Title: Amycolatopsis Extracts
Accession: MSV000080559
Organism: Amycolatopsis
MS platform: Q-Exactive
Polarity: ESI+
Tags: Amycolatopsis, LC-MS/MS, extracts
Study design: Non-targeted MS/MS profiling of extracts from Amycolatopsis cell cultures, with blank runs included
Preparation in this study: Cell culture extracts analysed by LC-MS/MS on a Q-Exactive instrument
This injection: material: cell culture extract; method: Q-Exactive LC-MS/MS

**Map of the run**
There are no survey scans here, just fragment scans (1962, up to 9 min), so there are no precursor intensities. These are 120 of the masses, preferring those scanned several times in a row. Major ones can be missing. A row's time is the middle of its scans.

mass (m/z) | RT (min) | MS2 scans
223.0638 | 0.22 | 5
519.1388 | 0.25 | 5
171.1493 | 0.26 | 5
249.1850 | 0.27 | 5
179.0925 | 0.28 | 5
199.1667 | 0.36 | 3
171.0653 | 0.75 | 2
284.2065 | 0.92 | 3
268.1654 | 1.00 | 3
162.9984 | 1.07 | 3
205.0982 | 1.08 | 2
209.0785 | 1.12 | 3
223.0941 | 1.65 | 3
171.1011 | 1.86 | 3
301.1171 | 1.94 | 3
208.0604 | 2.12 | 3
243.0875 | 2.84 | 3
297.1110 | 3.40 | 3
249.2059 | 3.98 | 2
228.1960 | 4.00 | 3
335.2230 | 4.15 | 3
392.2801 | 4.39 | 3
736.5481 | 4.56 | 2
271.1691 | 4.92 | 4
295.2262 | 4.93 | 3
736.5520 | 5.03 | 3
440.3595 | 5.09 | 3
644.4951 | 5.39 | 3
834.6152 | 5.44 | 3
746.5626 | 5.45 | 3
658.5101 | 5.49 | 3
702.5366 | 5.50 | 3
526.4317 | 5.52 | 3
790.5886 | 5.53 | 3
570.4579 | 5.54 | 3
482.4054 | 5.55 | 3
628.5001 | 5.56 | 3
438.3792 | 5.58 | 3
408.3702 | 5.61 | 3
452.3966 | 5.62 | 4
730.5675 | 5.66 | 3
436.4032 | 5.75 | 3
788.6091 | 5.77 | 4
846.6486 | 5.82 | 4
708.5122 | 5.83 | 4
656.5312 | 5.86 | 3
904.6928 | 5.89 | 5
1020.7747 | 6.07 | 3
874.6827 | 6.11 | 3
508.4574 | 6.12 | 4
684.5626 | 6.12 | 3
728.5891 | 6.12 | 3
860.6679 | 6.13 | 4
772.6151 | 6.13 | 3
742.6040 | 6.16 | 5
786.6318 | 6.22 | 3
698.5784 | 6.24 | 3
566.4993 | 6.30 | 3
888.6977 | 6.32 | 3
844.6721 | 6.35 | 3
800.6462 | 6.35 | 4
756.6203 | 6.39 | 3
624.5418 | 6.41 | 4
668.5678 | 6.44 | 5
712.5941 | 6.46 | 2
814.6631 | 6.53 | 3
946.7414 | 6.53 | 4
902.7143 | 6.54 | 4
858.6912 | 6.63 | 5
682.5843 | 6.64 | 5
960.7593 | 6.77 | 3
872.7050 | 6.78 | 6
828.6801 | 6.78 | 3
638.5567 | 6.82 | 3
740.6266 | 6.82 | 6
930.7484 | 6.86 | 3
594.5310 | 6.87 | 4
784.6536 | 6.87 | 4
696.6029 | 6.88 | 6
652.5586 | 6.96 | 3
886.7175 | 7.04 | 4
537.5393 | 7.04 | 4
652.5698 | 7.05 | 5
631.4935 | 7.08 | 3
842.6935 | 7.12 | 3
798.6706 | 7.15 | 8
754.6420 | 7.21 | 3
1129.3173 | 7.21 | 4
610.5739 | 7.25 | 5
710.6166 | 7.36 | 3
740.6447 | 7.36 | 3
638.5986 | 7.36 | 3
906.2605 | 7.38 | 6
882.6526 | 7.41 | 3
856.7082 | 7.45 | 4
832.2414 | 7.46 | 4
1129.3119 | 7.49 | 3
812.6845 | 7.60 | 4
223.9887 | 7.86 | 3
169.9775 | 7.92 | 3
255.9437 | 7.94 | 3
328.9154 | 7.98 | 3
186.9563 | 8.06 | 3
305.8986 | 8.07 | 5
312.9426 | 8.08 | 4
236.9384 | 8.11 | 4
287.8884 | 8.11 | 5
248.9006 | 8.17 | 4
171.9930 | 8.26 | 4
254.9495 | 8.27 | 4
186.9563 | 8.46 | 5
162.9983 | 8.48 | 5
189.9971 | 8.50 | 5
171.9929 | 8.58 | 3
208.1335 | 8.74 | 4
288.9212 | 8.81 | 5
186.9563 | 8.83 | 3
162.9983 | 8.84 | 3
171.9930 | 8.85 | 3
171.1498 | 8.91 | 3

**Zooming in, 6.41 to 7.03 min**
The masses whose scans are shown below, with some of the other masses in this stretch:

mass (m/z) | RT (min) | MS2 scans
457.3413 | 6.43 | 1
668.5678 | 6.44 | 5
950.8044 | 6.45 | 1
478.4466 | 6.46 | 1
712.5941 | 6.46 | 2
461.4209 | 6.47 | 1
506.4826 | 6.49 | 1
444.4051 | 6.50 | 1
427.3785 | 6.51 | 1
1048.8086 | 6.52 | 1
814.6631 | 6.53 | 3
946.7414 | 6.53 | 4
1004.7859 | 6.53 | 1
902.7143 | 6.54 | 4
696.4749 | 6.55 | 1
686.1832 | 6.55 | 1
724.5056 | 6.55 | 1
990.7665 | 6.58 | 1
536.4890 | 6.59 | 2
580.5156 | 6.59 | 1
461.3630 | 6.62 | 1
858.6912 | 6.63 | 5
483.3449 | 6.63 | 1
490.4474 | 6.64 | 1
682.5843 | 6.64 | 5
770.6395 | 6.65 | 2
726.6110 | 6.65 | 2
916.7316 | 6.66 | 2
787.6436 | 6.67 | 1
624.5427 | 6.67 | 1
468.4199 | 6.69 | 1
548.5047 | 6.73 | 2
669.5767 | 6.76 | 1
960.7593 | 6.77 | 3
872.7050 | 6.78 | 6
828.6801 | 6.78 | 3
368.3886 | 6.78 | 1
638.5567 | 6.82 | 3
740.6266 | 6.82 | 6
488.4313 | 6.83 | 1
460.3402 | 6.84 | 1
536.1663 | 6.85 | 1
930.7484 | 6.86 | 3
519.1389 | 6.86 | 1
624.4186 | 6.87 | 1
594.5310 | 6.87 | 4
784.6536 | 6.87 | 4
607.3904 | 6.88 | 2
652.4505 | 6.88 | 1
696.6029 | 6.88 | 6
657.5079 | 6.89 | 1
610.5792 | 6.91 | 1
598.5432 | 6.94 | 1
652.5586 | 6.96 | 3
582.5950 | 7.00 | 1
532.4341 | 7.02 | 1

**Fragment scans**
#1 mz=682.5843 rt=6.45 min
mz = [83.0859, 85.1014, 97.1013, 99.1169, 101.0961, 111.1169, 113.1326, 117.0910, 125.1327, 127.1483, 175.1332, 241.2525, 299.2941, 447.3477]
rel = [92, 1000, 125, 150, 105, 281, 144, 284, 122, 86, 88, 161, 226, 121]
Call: Likely formula C37H76O9 ([M+NH4]+, ion C37H80NO9+). This scan alone may not settle the call.
Annotated peaks: m/z 83.0859 C6H11+; m/z 85.1014 C6H13+; m/z 97.1013 C7H13+; m/z 99.1169 C7H15+; m/z 101.0961 C6H13O+; m/z 111.1169 C8H15+; m/z 113.1326 C8H17+; m/z 117.0910 C6H13O2+; m/z 125.1327 C9H17+; m/z 127.1483 C9H19+; m/z 175.1332 C9H19O3+; m/z 241.2525 C16H33O+; m/z 299.2941 C19H39O2+

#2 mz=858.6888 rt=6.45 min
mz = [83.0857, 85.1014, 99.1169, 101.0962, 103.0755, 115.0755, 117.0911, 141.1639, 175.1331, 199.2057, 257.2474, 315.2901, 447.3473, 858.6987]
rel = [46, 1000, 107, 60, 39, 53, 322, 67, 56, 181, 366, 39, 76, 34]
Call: Likely formula C45H92O13 ([M+NH4]+, ion C45H96NO13+). Likely class: Organooxygen compounds. This scan alone may not settle the call.
Annotated peaks: m/z 83.0857 C6H11+; m/z 85.1014 C6H13+; m/z 99.1169 C7H15+; m/z 101.0962 C6H13O+; m/z 115.0755 C6H11O2+; m/z 117.0911 C6H13O2+; m/z 141.1639 C10H21+; m/z 175.1331 C9H19O3+; m/z 199.2057 C13H27O+; m/z 257.2474 C16H33O2+; m/z 447.3473 C28H47O4+; m/z 858.6987 C45H96NO13+ precursor

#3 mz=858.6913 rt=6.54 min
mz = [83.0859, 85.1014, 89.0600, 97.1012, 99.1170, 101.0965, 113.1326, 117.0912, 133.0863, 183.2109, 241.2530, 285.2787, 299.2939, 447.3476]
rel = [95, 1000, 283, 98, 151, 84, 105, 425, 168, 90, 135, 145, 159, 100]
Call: Ion formula probably C45H96NO13+. This scan alone may not settle the call.
Annotated peaks: m/z 83.0859 C6H11+; m/z 85.1014 C6H13+; m/z 97.1012 C7H13+; m/z 99.1170 C7H15+; m/z 101.0965 C6H13O+; m/z 113.1326 C8H17+; m/z 117.0912 C6H13O2+; m/z 183.2109 C13H27+; m/z 241.2530 C16H33O+; m/z 285.2787 C18H37O2+; m/z 299.2939 C19H39O2+; m/z 447.3476 C28H47O4+

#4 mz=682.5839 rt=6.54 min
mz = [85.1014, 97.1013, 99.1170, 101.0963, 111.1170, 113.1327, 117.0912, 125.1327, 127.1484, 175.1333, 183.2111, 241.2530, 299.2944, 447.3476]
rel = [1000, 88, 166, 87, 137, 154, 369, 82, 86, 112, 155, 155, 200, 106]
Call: Likely formula C37H76O9 ([M+NH4]+, ion C37H80NO9+). This scan alone may not settle the call.
Annotated peaks: m/z 85.1014 C6H13+; m/z 97.1013 C7H13+; m/z 99.1170 C7H15+; m/z 101.0963 C6H13O+; m/z 111.1170 C8H15+; m/z 113.1327 C8H17+; m/z 117.0912 C6H13O2+; m/z 125.1327 C9H17+; m/z 127.1484 C9H19+; m/z 175.1333 C9H19O3+; m/z 183.2111 C13H27+; m/z 241.2530 C16H33O+; m/z 299.2944 C19H39O2+

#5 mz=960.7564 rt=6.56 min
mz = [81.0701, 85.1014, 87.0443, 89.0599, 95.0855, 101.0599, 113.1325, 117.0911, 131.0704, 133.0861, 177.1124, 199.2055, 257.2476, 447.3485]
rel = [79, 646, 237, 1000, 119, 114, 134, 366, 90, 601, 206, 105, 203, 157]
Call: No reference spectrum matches. Formula: undetermined. By mass alone: 113.1325 C8H17+, 95.0855 C7H11+, 89.0599 C4H9O2+, 87.0443 C4H7O2+, 85.1014 C6H13+, 81.0701 C6H9+. Commonly read as 89.0599 (polyethylene glycol unit), though other structures fit.

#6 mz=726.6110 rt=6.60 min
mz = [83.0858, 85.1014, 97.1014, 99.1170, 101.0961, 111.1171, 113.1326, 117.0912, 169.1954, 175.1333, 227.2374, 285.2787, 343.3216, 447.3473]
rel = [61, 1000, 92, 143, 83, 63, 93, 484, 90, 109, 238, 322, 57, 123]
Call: Ion formula probably C39H84NO10+.
Possible structures for C39H80O10 [M+NH4]+ (probability): CCCCCCCCCCCCOCC(C)OCC(C)OCC(C)OCC(C)OCC(C)OCC(C)OCC(C)OCC(C)OCC(C)O (in silico): 0.13; CCCCCCCCCCCCOC(C)COC(C)COC(C)COC(C)COC(C)COC(C)COC(C)COC(C)COC(C)CO: 0.06; CCCCCCCCCCCCCCCOCC(C)OCC(C)OCC(C)OCC(C)OCC(C)OCC(C)OCCOCCOCCO: 0.04; none of these: 0.77
Annotated peaks: m/z 83.0858 C6H11+; m/z 85.1014 C6H13+; m/z 97.1014 C7H13+; m/z 99.1170 C7H15+; m/z 101.0961 C6H13O+; m/z 111.1171 C8H15+; m/z 113.1326 C8H17+; m/z 117.0912 C6H13O2+; m/z 169.1954 C12H25+; m/z 175.1333 C9H19O3+; m/z 227.2374 C15H31O+; m/z 285.2787 C18H37O2+; m/z 343.3216 C21H43O3+

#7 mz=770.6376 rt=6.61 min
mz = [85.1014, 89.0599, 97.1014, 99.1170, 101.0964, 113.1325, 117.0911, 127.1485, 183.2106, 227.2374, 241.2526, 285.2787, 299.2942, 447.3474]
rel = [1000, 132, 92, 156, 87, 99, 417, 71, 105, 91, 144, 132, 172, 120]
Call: Ion formula probably C41H88NO11+.
Annotated peaks: m/z 85.1014 C6H13+; m/z 97.1014 C7H13+; m/z 99.1170 C7H15+; m/z 101.0964 C6H13O+; m/z 113.1325 C8H17+; m/z 117.0911 C6H13O2+; m/z 127.1485 C9H19+; m/z 183.2106 C13H27+; m/z 227.2374 C15H31O+; m/z 241.2526 C16H33O+; m/z 285.2787 C18H37O2+; m/z 299.2942 C19H39O2+

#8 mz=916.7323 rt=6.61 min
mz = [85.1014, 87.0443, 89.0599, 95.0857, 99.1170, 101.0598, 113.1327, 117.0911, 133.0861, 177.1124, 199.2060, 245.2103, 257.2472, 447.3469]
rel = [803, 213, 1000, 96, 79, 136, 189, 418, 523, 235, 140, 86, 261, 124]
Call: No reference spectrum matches. Formula: undetermined. By mass alone: 113.1327 C8H17+, 99.1170 C7H15+, 95.0857 C7H11+, 89.0599 C4H9O2+, 87.0443 C4H7O2+, 85.1014 C6H13+. Commonly read as 89.0599 (polyethylene glycol unit), though other structures fit.

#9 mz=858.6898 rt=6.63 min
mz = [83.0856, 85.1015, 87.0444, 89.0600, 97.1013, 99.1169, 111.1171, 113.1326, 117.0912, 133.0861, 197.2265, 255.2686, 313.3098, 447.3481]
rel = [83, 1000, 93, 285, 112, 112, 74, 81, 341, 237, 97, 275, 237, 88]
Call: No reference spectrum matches. Formula: undetermined. By mass alone: 113.1326 C8H17+, 111.1171 C8H15+, 99.1169 C7H15+, 97.1013 C7H13+, 89.0600 C4H9O2+, 87.0444 C4H7O2+, 85.1015 C6H13+, 83.0856 C6H11+. Commonly read as 89.0600 (polyethylene glycol unit), though other structures fit.

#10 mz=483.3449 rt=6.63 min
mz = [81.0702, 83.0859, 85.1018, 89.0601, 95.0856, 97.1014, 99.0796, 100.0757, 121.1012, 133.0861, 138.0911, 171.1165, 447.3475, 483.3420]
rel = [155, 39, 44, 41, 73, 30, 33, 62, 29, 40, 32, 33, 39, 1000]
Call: Likely formula C29H48O4 ([M+Na]+, ion C29H48NaO4+). This ion alone may not settle the call.
Annotated peaks: m/z 81.0702 C6H9+; m/z 83.0859 C6H11+; m/z 85.1018 C6H13+; m/z 95.0856 C7H11+; m/z 97.1014 C7H13+; m/z 99.0796 C6H11O+; m/z 121.1012 C9H13+; m/z 171.1165 C13H15+; m/z 483.3420 C29H48NaO4+ precursor

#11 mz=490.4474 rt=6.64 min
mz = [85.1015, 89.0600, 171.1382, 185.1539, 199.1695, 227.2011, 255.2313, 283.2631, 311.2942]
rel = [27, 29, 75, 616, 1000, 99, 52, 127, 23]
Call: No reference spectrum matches. Formula candidates: C28H60NO5+, score 0.73. Top candidate: [M+NH4]+ of C28H56O5. Assuming C28H60NO5+: assigned product ions: 255.2313 C16H31O2+, 227.2011 C14H27O2+, 199.1695 C12H23O2+, 185.1539 C11H21O2+, 171.1382 C10H19O2+.

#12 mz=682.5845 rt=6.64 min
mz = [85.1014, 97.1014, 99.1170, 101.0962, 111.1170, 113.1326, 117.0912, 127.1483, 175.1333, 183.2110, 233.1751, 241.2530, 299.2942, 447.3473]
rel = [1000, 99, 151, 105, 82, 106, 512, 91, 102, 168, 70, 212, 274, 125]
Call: Likely formula C37H76O9 ([M+NH4]+, ion C37H80NO9+). This scan alone may not settle the call.
Annotated peaks: m/z 85.1014 C6H13+; m/z 97.1014 C7H13+; m/z 99.1170 C7H15+; m/z 101.0962 C6H13O+; m/z 111.1170 C8H15+; m/z 113.1326 C8H17+; m/z 117.0912 C6H13O2+; m/z 127.1483 C9H19+; m/z 175.1333 C9H19O3+; m/z 183.2110 C13H27+; m/z 233.1751 C12H25O4+; m/z 241.2530 C16H33O+; m/z 299.2942 C19H39O2+

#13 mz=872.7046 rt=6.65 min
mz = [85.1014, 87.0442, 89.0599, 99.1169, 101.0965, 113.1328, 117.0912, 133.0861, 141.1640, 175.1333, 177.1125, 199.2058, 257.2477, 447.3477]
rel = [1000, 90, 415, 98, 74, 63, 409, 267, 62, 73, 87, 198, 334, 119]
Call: Ion formula probably C46H98NO13+.
Possible structures for C46H94O13 [M+NH4]+ (probability): CCCCCCCCCCCCCOCC(C)OCC(C)OCC(C)OCC(C)OCC(C)OCC(C)OCC(C)OCC(C)OCC(C)OCCOCCOCCO (in silico): 0.15; none of these: 0.85
Annotated peaks: m/z 85.1014 C6H13+; m/z 87.0442 C4H7O2+; m/z 99.1169 C7H15+; m/z 101.0965 C6H13O+; m/z 113.1328 C8H17+; m/z 117.0912 C6H13O2+; m/z 141.1640 C10H21+; m/z 175.1333 C9H19O3+; m/z 199.2058 C13H27O+; m/z 257.2477 C16H33O2+; m/z 447.3477 C28H47O4+

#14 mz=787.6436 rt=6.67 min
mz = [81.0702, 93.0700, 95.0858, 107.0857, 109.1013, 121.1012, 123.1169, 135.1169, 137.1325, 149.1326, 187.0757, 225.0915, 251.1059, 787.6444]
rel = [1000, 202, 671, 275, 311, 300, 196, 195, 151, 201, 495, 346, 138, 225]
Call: Likely formula C56H82O2 ([M+H]+, ion C56H83O2+).
Possible structures for C56H82O2 [M+H]+ (probability): beta-dihydromenaquinone-9, CC(C)=CCCC(C)=CCCC(C)=CCCC(C)=CCCC(C)=CCCC(C)=CCCC(C)=CCCC(C)CCCC(C)=CCC1=C(C)C(=O)c2ccccc2C1=O: 0.16; none of these: 0.84
Annotated peaks: m/z 81.0702 C6H9+; m/z 93.0700 C7H9+; m/z 95.0858 C7H11+; m/z 107.0857 C8H11+; m/z 109.1013 C8H13+; m/z 121.1012 C9H13+; m/z 123.1169 C9H15+; m/z 135.1169 C10H15+; m/z 137.1325 C10H17+; m/z 149.1326 C11H17+; m/z 187.0757 C12H11O2+; m/z 225.0915 C15H13O2+; m/z 251.1059 C17H15O2+; m/z 787.6444 C56H83O2+ precursor

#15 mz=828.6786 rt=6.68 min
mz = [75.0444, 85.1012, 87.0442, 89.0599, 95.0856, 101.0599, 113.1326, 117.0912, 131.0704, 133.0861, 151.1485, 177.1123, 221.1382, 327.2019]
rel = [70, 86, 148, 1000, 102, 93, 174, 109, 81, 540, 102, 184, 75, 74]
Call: Ion formula probably C44H94NO12+. This scan alone may not settle the call.
Annotated peaks: m/z 75.0444 C3H7O2+; m/z 85.1012 C6H13+; m/z 87.0442 C4H7O2+; m/z 95.0856 C7H11+; m/z 101.0599 C5H9O2+; m/z 113.1326 C8H17+; m/z 117.0912 C6H13O2+; m/z 131.0704 C6H11O3+; m/z 151.1485 C11H19+; m/z 327.2019 C14H31O8+

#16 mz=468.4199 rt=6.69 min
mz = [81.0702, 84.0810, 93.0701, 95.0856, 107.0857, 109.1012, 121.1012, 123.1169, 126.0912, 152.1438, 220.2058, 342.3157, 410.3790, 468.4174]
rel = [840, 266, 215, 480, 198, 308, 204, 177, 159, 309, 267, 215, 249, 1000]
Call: Likely formula C32H53NO ([M+H]+, ion C32H54NO+).
Annotated peaks: m/z 81.0702 C6H9+; m/z 84.0810 C5H10N+; m/z 93.0701 C7H9+; m/z 95.0856 C7H11+; m/z 107.0857 C8H11+; m/z 109.1012 C8H13+; m/z 121.1012 C9H13+; m/z 123.1169 C9H15+; m/z 126.0912 C7H12NO+; m/z 152.1438 C10H18N+; m/z 220.2058 C15H26N+; m/z 342.3157 C24H40N+; m/z 410.3790 C29H48N+ loss of C3H6O; m/z 468.4174 C32H54NO+ precursor

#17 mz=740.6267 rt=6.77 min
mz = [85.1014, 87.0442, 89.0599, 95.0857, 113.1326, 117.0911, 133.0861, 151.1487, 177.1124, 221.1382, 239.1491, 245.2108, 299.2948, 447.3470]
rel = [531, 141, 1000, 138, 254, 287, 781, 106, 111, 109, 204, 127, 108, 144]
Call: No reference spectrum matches. Formula: undetermined. By mass alone: 151.1487 C11H19+, 113.1326 C8H17+, 95.0857 C7H11+, 89.0599 C4H9O2+, 87.0442 C4H7O2+, 85.1014 C6H13+. Commonly read as 89.0599 (polyethylene glycol unit), though other structures fit.

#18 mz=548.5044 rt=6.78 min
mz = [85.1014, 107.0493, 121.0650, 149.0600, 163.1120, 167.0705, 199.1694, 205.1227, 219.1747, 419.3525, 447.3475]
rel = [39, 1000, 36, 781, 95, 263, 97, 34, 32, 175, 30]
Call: Tentatively Irganox 1076, CCCCCCCCCCCCCCCCCCOC(=O)CCc1cc(C(C)(C)C)c(O)c(C(C)(C)C)c1 or a related isomer (C35H62O3, [M+NH4]+). Likely class: Fatty Acyls.
Annotated peaks: m/z 107.0493 C7H7O+; m/z 149.0600 C9H9O2+; m/z 163.1120 C11H15O+; m/z 167.0705 C9H11O3+; m/z 199.1694 C12H23O2+; m/z 419.3525 C27H47O3+

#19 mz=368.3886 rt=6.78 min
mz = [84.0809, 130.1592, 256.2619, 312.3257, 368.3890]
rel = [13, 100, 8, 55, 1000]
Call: Likely formula C24H49NO ([M+H]+, ion C24H50NO+). Likely class: Fatty Acyls.
Possible structures for C24H49NO [M+H]+ (probability): N,N-dibutylhexadecanamide, CCCCCCCCCCCCCCCC(=O)N(CCCC)CCCC: 0.14; 14-methyl-N-octylpentadecanamide, CCCCCCCCNC(=O)CCCCCCCCCCCCC(C)C: 0.05; N-octylhexadecanamide, CCCCCCCCCCCCCCCC(=O)NCCCCCCCC: 0.05; N-(2-ethylhexyl)hexadecanamide, CCCCCCCCCCCCCCCC(=O)NCC(CC)CCCC: 0.04; none of these: 0.72
Annotated peaks: m/z 84.0809 C5H10N+; m/z 130.1592 C8H20N+; m/z 312.3257 C20H42NO+ loss of C4H8; m/z 368.3890 C24H50NO+ precursor

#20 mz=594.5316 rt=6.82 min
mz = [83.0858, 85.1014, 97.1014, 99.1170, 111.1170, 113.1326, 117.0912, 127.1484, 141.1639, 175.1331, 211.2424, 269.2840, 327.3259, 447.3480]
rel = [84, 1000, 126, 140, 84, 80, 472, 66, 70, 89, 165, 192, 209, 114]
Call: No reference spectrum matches. Formula: undetermined. By mass alone: 141.1639 C10H21+, 127.1484 C9H19+, 113.1326 C8H17+, 111.1170 C8H15+, 99.1170 C7H15+, 97.1014 C7H13+, 85.1014 C6H13+, 83.0858 C6H11+.

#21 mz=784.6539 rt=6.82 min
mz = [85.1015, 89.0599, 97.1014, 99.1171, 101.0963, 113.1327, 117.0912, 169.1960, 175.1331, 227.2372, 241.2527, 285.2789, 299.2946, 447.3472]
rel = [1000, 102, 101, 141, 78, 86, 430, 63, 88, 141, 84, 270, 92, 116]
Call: Ion formula probably C42H90NO11+. This scan alone may not settle the call.
Annotated peaks: m/z 85.1015 C6H13+; m/z 97.1014 C7H13+; m/z 99.1171 C7H15+; m/z 101.0963 C6H13O+; m/z 113.1327 C8H17+; m/z 117.0912 C6H13O2+; m/z 169.1960 C12H25+; m/z 175.1331 C9H19O3+; m/z 227.2372 C15H31O+; m/z 241.2527 C16H33O+; m/z 285.2789 C18H37O2+; m/z 299.2946 C19H39O2+

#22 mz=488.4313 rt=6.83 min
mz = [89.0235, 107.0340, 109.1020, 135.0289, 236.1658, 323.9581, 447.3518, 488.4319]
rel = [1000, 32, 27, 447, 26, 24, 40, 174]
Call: Likely formula C28H54O5 ([M+NH4]+, ion C28H58NO5+).
Annotated peaks: m/z 89.0235 C3H5O3+; m/z 135.0289 C4H7O5+; m/z 488.4319 C28H58NO5+ precursor

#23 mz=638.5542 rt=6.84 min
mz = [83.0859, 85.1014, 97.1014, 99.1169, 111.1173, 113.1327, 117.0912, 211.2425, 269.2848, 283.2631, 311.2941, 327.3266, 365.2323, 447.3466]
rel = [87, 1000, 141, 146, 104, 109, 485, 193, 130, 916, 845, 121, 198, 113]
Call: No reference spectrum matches. Formula: undetermined. By mass alone: 113.1327 C8H17+, 111.1173 C8H15+, 99.1169 C7H15+, 97.1014 C7H13+, 85.1014 C6H13+, 83.0859 C6H11+.

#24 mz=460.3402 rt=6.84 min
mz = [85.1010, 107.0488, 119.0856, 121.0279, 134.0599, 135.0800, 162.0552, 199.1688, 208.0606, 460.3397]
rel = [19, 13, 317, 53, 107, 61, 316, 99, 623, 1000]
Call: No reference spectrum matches. Formula candidates: C28H46NO4+, score 0.43. By mass alone: 119.0856 C9H11+.

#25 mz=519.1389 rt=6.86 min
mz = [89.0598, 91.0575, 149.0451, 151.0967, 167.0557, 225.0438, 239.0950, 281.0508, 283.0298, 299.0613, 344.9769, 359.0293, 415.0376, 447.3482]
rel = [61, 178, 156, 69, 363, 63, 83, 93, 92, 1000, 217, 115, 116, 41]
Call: Likely siloxane background ion.

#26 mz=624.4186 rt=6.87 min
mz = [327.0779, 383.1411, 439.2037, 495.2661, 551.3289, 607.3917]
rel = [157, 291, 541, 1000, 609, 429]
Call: Ion formula probably C38H59NO4P+.
Possible structures for C38H55O4P [M+NH4]+ (probability): CC(C)(C)c1ccc(OP(=O)(Oc2ccc(C(C)(C)C)cc2C(C)(C)C)Oc2ccc(C(C)(C)C)cc2C(C)(C)C)cc1 (in silico): 0.15; none of these: 0.85
Annotated peaks: m/z 327.0779 C18H16O4P+; m/z 383.1411 C22H24O4P+; m/z 439.2037 C26H32O4P+; m/z 495.2661 C30H40O4P+; m/z 551.3289 C34H48O4P+ loss of C4H11N; m/z 607.3917 C38H56O4P+ loss of NH3

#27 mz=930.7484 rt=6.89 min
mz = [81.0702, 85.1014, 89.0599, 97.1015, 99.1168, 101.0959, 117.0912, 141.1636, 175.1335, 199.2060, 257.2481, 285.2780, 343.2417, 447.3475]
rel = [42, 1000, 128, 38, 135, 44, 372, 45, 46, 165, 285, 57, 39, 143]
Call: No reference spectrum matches. Formula: undetermined. By mass alone: 99.1168 C7H15+, 89.0599 C4H9O2+, 85.1014 C6H13+.

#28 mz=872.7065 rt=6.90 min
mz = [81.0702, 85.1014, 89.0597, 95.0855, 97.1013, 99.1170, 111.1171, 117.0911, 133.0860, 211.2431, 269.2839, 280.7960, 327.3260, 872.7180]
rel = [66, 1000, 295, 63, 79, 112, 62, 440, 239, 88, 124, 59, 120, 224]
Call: Ion formula probably C46H98NO13+.
Possible structures for C46H94O13 [M+NH4]+ (probability): CCCCCCCCCCCCCOCC(C)OCC(C)OCC(C)OCC(C)OCC(C)OCC(C)OCC(C)OCC(C)OCC(C)OCCOCCOCCO (in silico): 0.15; none of these: 0.85
Annotated peaks: m/z 81.0702 C6H9+; m/z 85.1014 C6H13+; m/z 95.0855 C7H11+; m/z 97.1013 C7H13+; m/z 99.1170 C7H15+; m/z 111.1171 C8H15+; m/z 117.0911 C6H13O2+; m/z 211.2431 C15H31+; m/z 269.2839 C18H37O+; m/z 327.3260 C21H43O2+

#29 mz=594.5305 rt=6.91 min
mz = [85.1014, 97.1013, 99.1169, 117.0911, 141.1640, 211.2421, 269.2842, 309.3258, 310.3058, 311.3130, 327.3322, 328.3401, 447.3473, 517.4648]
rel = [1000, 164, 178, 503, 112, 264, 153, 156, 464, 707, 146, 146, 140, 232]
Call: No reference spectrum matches. Formula: undetermined. By mass alone: 141.1640 C10H21+, 99.1169 C7H15+, 97.1013 C7H13+, 85.1014 C6H13+.

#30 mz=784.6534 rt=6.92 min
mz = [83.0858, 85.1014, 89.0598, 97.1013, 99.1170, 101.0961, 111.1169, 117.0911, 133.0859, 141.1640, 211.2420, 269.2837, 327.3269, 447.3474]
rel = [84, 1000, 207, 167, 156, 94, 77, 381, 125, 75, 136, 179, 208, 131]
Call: Ion formula probably C42H90NO11+. This scan alone may not settle the call.
Annotated peaks: m/z 83.0858 C6H11+; m/z 85.1014 C6H13+; m/z 97.1013 C7H13+; m/z 99.1170 C7H15+; m/z 101.0961 C6H13O+; m/z 111.1169 C8H15+; m/z 117.0911 C6H13O2+; m/z 141.1640 C10H21+; m/z 211.2420 C15H31+; m/z 269.2837 C18H37O+; m/z 327.3269 C21H43O2+

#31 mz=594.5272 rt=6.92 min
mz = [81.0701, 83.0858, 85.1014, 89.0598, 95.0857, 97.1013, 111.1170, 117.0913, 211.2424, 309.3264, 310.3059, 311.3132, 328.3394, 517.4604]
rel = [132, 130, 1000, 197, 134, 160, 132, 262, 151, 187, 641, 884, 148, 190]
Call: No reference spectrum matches. Formula: undetermined. By mass alone: 111.1170 C8H15+, 97.1013 C7H13+, 95.0857 C7H11+, 89.0598 C4H9O2+, 85.1014 C6H13+, 83.0858 C6H11+, 81.0701 C6H9+. Commonly read as 89.0598 (polyethylene glycol unit), though other structures fit.

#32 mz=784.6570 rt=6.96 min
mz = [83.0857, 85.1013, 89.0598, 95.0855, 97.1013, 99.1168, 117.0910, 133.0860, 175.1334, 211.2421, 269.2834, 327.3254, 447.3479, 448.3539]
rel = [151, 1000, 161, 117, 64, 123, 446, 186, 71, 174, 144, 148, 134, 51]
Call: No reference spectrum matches. Formula: undetermined. By mass alone: 99.1168 C7H15+, 97.1013 C7H13+, 95.0855 C7H11+, 89.0598 C4H9O2+, 85.1013 C6H13+, 83.0857 C6H11+. Commonly read as 89.0598 (polyethylene glycol unit), though other structures fit.

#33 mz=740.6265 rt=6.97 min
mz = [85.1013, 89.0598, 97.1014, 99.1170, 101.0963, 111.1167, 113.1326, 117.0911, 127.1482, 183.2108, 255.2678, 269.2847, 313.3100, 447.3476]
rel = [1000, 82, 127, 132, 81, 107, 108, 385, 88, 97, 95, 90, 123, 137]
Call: Ion formula probably C40H86NO10+.
Possible structures for C40H82O10 [M+NH4]+ (probability): CCCCCCCCCCCCCOCC(C)OCC(C)OCC(C)OCC(C)OCC(C)OCC(C)OCC(C)OCC(C)OCC(C)O (in silico): 0.13; none of these: 0.87
Annotated peaks: m/z 85.1013 C6H13+; m/z 97.1014 C7H13+; m/z 99.1170 C7H15+; m/z 101.0963 C6H13O+; m/z 111.1167 C8H15+; m/z 113.1326 C8H17+; m/z 117.0911 C6H13O2+; m/z 127.1482 C9H19+; m/z 183.2108 C13H27+; m/z 255.2678 C17H35O+; m/z 269.2847 C18H37O+; m/z 313.3100 C20H41O2+

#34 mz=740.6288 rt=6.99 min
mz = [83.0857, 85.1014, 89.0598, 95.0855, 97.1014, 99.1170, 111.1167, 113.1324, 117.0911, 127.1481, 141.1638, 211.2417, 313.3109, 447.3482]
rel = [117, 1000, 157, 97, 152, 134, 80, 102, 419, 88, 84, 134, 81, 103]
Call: Ion formula probably C40H86NO10+.
Possible structures for C40H82O10 [M+NH4]+ (probability): CCCCCCCCCCCCCOCC(C)OCC(C)OCC(C)OCC(C)OCC(C)OCC(C)OCC(C)OCC(C)OCC(C)O (in silico): 0.13; none of these: 0.87
Annotated peaks: m/z 83.0857 C6H11+; m/z 85.1014 C6H13+; m/z 95.0855 C7H11+; m/z 97.1014 C7H13+; m/z 99.1170 C7H15+; m/z 111.1167 C8H15+; m/z 113.1324 C8H17+; m/z 117.0911 C6H13O2+; m/z 127.1481 C9H19+; m/z 141.1638 C10H21+; m/z 211.2417 C15H31+; m/z 313.3109 C20H41O2+

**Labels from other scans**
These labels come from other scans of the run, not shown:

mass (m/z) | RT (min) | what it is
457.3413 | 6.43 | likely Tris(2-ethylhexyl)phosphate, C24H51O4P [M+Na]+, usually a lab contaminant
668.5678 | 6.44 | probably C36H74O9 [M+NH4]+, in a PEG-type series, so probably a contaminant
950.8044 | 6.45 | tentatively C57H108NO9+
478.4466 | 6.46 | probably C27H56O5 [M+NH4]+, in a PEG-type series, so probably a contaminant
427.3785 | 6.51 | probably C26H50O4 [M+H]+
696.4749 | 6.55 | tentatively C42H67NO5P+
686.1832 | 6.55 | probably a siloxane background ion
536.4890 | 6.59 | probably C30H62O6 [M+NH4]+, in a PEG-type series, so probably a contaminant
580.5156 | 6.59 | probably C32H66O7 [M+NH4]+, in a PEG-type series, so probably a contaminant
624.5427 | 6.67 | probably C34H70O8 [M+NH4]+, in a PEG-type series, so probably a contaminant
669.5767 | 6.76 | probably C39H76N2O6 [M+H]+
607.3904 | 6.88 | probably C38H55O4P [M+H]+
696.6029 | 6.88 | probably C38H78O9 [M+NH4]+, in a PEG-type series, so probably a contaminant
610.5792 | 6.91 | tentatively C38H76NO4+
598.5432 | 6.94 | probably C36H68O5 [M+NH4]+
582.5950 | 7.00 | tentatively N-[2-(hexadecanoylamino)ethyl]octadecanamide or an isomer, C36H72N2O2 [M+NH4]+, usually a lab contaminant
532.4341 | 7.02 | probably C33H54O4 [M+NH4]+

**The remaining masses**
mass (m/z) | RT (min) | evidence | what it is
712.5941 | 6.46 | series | likely an ethoxylated polymer, one of a series with steps of C2H4O
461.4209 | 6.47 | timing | probably [M+H]+ of the molecule that gives 478.4466 (C27H56O5), in a PEG-type series, so probably a contaminant
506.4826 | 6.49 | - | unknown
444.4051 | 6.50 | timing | probably [M+NH4]+ of the molecule that gives 427.3785 (C26H50O4)
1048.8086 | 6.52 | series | likely an ethoxylated polymer, one of a series with steps of C2H4O
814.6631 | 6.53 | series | likely an ethoxylated polymer, one of a series with steps of C2H4O
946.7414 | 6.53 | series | likely an ethoxylated polymer, one of a series with steps of C2H4O
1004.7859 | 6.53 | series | likely an ethoxylated polymer, one of a series with steps of C2H4O
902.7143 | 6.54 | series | likely an ethoxylated polymer, one of a series with steps of C2H4O
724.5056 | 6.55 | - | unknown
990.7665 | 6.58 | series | likely an ethoxylated polymer, one of a series with steps of C2H4O
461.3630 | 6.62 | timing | probably [M+H]+ of the molecule that gives 483.3449 (C29H48O4)
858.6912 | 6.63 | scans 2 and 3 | probably C45H92O13 [M+NH4]+, in a PEG-type series, so probably a contaminant
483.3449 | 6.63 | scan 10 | probably C29H48O4 [M+Na]+
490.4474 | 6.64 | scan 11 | unknown
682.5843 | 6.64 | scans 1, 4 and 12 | probably C37H76O9 [M+NH4]+, in a PEG-type series, so probably a contaminant
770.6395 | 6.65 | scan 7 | tentatively C41H88NO11+, in a PEG-type series, so probably a contaminant
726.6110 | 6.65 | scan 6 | tentatively C39H84NO10+, in a PEG-type series, so probably a contaminant
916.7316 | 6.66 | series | likely an ethoxylated polymer, one of a series with steps of C2H4O
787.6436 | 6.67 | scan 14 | probably C56H82O2 [M+H]+
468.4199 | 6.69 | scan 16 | probably C32H53NO [M+H]+
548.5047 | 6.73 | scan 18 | tentatively Irganox 1076 or an isomer, C35H62O3 [M+NH4]+, usually a lab contaminant
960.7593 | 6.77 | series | likely an ethoxylated polymer, one of a series with steps of C2H4O
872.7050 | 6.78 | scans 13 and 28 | tentatively C46H98NO13+, in a PEG-type series, so probably a contaminant
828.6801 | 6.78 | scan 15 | tentatively C44H94NO12+, in a PEG-type series, so probably a contaminant
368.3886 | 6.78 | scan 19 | probably C24H49NO [M+H]+
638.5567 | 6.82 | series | likely an ethoxylated polymer, one of a series with steps of C2H4O
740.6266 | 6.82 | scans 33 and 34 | tentatively C40H86NO10+, in a PEG-type series, so probably a contaminant
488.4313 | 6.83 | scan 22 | probably C28H54O5 [M+NH4]+
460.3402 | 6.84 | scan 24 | unknown
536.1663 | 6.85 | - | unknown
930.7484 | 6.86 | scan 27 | unknown
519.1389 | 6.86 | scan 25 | probably a siloxane background ion
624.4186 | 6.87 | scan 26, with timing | probably [M+NH4]+ of the molecule that gives 607.3904 (C38H55O4P)
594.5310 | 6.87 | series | likely an ethoxylated polymer, one of a series with steps of C2H4O
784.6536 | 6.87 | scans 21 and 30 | tentatively C42H90NO11+, in a PEG-type series, so probably a contaminant
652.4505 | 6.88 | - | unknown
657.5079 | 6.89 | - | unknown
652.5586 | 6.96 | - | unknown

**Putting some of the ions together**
- At 6.46 min, 2 masses probably come from one molecule, C27H56O5, in a PEG-type series, so probably a contaminant: 478.4466 [M+NH4]+ and 461.4209 [M+H]+.
- At 6.51 min, 2 masses probably come from one molecule, C26H50O4: 427.3785 [M+H]+ and 444.4051 [M+NH4]+.
- At 6.63 min, 2 masses probably come from one molecule, C29H48O4: 483.3449 [M+Na]+ and 461.3630 [M+H]+.
- At 6.88 min, 2 masses probably come from one molecule, C38H55O4P: 607.3904 [M+H]+ and 624.4186 [M+NH4]+.